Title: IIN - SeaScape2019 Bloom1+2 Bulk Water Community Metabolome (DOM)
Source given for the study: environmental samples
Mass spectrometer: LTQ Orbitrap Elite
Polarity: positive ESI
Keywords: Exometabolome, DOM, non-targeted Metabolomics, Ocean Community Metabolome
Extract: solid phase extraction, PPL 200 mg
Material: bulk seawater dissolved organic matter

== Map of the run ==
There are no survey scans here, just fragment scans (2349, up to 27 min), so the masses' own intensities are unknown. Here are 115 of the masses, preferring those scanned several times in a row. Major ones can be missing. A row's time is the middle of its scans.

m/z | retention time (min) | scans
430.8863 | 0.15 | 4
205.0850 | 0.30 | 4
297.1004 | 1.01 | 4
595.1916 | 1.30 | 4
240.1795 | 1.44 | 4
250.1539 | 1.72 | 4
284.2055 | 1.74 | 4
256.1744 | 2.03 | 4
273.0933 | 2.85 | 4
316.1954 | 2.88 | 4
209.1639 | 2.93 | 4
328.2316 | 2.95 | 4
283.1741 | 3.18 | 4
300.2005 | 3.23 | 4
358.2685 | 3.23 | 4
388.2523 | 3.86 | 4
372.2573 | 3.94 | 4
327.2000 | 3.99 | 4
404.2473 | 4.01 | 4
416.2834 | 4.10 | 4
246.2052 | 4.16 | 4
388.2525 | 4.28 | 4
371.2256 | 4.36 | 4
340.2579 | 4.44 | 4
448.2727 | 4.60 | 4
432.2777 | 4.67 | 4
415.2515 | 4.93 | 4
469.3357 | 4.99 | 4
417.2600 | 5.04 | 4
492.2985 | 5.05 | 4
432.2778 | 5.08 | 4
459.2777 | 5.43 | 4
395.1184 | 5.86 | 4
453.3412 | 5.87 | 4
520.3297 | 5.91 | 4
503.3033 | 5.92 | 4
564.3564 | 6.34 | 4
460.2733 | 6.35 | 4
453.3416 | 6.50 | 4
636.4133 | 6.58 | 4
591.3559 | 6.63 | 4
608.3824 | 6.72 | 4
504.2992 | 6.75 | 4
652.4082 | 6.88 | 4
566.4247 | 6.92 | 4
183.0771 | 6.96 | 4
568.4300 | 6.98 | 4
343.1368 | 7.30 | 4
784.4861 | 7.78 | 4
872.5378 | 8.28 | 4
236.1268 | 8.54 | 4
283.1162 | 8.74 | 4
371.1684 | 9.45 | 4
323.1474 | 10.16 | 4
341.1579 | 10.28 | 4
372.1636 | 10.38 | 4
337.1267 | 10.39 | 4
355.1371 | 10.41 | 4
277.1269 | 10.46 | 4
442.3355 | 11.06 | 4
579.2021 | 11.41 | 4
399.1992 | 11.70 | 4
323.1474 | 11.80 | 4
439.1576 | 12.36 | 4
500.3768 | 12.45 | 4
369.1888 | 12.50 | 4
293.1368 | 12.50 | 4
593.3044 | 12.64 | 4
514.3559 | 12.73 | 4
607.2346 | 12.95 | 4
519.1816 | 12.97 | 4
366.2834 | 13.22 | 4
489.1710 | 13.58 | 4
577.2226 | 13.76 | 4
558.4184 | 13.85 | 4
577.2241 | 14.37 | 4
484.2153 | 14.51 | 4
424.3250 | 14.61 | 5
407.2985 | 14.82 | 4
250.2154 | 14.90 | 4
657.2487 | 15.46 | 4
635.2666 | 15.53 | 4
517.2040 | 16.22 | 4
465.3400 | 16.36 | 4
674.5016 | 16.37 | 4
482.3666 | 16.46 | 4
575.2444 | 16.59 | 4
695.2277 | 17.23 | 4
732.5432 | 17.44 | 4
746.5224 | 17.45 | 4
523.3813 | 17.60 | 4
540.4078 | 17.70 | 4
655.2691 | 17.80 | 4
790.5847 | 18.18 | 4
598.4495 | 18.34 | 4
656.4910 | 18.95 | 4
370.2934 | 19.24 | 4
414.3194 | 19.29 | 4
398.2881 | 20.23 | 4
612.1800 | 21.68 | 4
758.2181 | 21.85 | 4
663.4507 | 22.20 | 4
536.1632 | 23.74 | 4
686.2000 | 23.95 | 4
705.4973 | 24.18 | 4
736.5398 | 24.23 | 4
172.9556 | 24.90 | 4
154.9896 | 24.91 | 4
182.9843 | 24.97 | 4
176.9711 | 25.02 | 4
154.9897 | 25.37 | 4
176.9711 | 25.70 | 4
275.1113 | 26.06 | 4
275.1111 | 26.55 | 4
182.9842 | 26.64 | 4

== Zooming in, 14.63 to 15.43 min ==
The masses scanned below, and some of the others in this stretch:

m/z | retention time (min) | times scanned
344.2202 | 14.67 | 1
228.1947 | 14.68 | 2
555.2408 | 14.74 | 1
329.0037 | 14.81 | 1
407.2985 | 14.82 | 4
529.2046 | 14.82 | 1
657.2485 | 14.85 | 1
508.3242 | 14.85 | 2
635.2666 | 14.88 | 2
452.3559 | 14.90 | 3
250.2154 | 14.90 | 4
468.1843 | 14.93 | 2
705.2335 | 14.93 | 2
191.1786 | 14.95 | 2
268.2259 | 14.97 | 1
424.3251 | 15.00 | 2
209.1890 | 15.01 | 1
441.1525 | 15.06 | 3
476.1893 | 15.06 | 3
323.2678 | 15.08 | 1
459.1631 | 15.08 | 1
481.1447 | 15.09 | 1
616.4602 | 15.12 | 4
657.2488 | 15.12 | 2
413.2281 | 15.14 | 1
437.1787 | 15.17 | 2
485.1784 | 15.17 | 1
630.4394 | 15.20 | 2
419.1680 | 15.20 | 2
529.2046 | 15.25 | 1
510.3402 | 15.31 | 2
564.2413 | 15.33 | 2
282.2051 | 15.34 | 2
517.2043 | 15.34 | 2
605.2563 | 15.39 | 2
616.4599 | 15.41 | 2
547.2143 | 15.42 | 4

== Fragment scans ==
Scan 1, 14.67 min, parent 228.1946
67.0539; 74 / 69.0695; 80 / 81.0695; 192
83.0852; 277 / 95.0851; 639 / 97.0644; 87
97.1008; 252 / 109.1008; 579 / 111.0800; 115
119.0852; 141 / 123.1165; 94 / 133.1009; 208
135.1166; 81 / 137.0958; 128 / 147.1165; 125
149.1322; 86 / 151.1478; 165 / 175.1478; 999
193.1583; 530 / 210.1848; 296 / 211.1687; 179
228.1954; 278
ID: Ion formula C13H26NO2+; adduct and structure open. Confidence 1.00.

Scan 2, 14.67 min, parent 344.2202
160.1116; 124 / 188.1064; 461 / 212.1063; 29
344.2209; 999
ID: Ion C21H30NO3+, likely [M+H]+ of C21H29NO3; structure open. Confidence 0.86.

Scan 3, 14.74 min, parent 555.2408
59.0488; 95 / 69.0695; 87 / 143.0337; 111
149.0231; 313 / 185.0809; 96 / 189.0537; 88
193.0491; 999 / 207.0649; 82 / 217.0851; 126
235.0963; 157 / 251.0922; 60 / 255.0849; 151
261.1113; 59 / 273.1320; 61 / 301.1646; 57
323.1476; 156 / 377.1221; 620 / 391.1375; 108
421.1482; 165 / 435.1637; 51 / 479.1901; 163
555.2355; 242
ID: Ion formula probably C27H39O12+. Confidence 0.82.

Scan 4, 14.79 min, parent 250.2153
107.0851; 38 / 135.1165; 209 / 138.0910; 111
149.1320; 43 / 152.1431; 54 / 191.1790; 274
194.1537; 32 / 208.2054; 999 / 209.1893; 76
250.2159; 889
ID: Ion formula C16H28NO+; adduct and structure open. Confidence 0.99.

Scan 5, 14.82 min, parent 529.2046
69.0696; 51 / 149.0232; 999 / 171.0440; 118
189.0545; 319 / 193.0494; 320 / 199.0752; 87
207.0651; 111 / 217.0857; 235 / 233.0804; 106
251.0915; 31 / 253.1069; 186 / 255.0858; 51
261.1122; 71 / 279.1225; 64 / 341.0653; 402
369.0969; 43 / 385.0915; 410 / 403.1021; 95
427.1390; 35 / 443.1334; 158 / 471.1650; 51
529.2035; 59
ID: Ion formula probably C28H33O10+. Confidence 0.75.

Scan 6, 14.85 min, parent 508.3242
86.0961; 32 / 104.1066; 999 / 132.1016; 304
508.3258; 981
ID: Ion formula C28H46NO7+; adduct and structure open. Confidence 0.93.

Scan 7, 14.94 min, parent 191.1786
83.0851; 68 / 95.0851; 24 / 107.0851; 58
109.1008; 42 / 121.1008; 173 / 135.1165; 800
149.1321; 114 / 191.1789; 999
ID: Ion formula C14H23+; adduct and structure open. Confidence 1.00.

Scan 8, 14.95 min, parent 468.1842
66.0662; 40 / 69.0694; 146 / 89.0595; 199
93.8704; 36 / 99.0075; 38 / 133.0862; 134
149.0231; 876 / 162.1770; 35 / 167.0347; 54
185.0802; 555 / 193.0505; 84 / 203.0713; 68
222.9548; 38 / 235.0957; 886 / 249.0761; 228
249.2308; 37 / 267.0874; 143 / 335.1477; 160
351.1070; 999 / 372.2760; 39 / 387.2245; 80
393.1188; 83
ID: Ion C22H30NO10+, likely [M+NH4]+ of C22H26O10; structure open. Confidence 0.92. Likely class: Carboxylic acids and derivatives.

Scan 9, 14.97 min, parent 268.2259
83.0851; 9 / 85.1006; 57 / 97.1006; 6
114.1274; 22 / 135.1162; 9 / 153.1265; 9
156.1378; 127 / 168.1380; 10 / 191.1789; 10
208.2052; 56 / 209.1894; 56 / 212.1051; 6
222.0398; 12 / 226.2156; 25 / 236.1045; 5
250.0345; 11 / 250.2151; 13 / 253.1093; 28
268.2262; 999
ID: Ion formula C16H30NO2+; adduct and structure open. Confidence 0.98.

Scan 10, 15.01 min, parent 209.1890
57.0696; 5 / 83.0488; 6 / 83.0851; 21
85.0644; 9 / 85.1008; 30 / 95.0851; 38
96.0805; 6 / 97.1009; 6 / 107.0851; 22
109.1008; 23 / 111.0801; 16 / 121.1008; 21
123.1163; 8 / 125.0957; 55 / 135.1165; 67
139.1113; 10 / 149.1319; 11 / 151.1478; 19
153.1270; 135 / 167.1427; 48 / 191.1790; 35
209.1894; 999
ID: Ion formula C14H25O+; adduct and structure open. Confidence 1.00.

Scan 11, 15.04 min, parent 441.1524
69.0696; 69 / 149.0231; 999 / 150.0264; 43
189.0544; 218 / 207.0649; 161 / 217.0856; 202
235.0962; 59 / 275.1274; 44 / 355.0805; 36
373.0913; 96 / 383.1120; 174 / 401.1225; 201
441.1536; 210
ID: Ion formula C24H25O8+; adduct and structure open. Confidence 0.94. Likely class: Benzene and substituted derivatives.

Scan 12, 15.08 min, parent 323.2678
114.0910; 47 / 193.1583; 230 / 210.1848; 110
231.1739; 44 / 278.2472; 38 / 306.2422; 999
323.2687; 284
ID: Ion formula C19H35N2O2+; adduct and structure open. Confidence 0.96.

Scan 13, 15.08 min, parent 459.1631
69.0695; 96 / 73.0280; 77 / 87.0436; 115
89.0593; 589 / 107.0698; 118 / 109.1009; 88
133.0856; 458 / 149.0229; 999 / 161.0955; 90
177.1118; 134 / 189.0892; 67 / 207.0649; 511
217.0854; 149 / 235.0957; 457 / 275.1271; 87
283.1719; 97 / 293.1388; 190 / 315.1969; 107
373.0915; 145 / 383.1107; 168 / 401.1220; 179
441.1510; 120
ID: Ion C24H27O9+, likely [M+H]+ of C24H26O9; structure open. Confidence 0.82.

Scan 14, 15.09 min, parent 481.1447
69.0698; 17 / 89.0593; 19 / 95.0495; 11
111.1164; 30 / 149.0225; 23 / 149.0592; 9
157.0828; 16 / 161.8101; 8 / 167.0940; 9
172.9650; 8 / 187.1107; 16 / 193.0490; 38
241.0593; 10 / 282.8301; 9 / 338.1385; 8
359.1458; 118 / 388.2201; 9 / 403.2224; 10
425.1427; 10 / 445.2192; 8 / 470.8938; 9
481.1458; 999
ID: Elutes with scan 13, and together they fit one molecule, C24H26O9, as [M+H]+ there and [M+Na]+ here. The ion is then C24H26NaO9+.

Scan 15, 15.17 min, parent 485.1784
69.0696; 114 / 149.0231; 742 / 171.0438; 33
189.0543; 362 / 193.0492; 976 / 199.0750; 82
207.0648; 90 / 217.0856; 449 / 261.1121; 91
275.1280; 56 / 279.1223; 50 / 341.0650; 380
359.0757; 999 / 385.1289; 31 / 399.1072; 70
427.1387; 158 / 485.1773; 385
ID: Ion formula probably C26H29O9+. Confidence 0.81.

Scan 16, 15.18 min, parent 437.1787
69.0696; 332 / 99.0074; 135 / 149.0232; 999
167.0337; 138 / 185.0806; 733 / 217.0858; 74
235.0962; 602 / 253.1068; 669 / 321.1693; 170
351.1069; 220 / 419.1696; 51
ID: Ion formula C22H29O9+; adduct and structure open. Confidence 0.94.
Chance of each structure for C22H28O9 [M+H]+:
  0.13 CC(C)(CO)COC(=O)c1ccc(C(=O)OCC(C)(C)COC(=O)C=CC(=O)O)cc1 (in silico)
  0.87 other

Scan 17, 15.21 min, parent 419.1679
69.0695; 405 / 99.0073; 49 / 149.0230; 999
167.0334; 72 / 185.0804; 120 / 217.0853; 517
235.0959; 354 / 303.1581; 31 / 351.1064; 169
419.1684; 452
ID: Ion formula probably C22H27O8+. Confidence 0.66.

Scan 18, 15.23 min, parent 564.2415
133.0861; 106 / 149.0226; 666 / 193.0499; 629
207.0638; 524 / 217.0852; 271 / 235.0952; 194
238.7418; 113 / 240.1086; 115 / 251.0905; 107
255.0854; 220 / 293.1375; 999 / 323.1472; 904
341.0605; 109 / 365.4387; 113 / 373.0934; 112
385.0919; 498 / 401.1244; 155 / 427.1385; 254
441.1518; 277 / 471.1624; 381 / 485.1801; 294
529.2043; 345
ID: Ion C28H38NO11+, likely [M+NH4]+ of C28H34O11; structure open. Confidence 0.95.

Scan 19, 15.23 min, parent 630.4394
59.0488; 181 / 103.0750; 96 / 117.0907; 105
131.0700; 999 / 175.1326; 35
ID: Ion C30H64NO12+, likely [M+NH4]+ of C30H60O12; structure open. Confidence 0.96.
Chance of each structure for C30H60O12 [M+NH4]+:
  0.11 CC(O)COC(C)COC(C)COC(C)COC(C)COC(C)COC(C)COC(C)COC(C)COC(C)C(=O)O (in silico)
  0.04 CC(O)COC(C)COC(C)COC(C)COC(C)COC(C)COC(C)COC(C)COC(C)COCCC(=O)O
  0.85 other

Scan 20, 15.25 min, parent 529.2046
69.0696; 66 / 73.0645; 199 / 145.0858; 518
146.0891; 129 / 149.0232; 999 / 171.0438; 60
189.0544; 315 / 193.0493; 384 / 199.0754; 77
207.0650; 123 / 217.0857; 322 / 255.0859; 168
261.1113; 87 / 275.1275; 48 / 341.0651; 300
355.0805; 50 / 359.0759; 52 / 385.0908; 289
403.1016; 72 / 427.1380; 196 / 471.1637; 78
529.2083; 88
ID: Appears at about the same time as scan 18, and together they fit one molecule, C28H34O11, as [M+NH4]+ there and [M+H-H2O]+ here. The ion is then C28H33O10+.

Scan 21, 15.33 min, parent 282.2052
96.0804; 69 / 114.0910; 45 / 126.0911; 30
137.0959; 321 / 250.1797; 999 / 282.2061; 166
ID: Ion formula C16H28NO3+; adduct and structure open. Confidence 0.99.

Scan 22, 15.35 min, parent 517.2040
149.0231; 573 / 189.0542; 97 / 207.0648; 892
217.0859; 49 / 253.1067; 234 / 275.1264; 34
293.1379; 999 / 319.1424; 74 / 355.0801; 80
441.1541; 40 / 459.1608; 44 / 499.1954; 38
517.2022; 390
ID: Ion C27H33O10+, likely [M+H]+ of C27H32O10; structure open. Confidence 0.85.

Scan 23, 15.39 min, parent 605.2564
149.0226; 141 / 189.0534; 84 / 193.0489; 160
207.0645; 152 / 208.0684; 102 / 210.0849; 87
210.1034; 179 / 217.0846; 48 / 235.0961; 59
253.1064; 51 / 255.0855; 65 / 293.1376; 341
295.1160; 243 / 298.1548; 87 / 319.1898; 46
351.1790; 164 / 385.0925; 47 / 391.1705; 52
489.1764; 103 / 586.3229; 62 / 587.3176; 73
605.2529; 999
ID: Unknown.

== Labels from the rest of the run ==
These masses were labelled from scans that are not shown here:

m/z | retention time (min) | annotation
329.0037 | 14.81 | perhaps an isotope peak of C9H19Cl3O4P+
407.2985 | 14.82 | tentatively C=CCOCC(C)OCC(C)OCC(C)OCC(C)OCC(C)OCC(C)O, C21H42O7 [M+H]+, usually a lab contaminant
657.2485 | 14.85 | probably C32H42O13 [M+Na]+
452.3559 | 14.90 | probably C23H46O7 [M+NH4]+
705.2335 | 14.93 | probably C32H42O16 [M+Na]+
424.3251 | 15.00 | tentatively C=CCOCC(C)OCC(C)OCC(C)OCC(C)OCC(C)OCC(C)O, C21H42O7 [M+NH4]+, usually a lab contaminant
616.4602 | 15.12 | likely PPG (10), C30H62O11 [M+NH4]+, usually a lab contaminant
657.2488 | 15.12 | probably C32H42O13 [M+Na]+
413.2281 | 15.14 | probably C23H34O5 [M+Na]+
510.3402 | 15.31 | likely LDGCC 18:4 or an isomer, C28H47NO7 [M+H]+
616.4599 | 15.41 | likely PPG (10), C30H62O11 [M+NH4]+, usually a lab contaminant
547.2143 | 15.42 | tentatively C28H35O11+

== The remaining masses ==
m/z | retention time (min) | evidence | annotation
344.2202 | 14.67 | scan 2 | probably C21H29NO3 [M+H]+
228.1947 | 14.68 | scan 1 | C13H26NO2+
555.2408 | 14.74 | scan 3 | tentatively C27H39O12+
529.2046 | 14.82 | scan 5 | tentatively C28H33O10+
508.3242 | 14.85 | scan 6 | C28H46NO7+
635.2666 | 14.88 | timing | probably [M+H]+ of the molecule that gives 657.2485 (C32H42O13)
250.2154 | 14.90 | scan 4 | C16H28NO+
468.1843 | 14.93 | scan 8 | probably C22H26O10 [M+NH4]+
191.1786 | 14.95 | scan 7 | C14H23+
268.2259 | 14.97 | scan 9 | C16H30NO2+
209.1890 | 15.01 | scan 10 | C14H25O+
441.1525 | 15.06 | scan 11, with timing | probably [M+H-H2O]+ of the molecule that gives 459.1631 (C24H26O9)
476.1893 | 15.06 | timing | probably [M+NH4]+ of the molecule that gives 459.1631 (C24H26O9)
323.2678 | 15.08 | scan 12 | C19H35N2O2+
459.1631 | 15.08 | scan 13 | probably C24H26O9 [M+H]+
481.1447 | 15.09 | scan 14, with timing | probably [M+Na]+ of the molecule that gives 459.1631 (C24H26O9)
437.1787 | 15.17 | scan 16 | C22H29O9+
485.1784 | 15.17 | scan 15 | tentatively C26H29O9+
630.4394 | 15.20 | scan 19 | probably C30H60O12 [M+NH4]+
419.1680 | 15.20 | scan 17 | tentatively C22H27O8+
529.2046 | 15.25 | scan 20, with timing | probably [M+H-H2O]+ of the molecule that gives 564.2413 (C28H34O11)
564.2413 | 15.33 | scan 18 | probably C28H34O11 [M+NH4]+
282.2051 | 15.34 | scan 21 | C16H28NO3+
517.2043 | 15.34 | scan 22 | probably C27H32O10 [M+H]+
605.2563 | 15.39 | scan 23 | unassigned

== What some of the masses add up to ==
- At 14.85 min, 2 masses probably come from one molecule, C32H42O13: 657.2485 [M+Na]+ and 635.2666 [M+H]+.
- At 15.08 min, 4 masses probably come from one molecule, C24H26O9: 459.1631 [M+H]+, 481.1447 [M+Na]+, 476.1893 [M+NH4]+ and 441.1525 [M+H-H2O]+.
- At 15.33 min, 2 masses probably come from one molecule, C28H34O11: 564.2413 [M+NH4]+ and 529.2046 [M+H-H2O]+.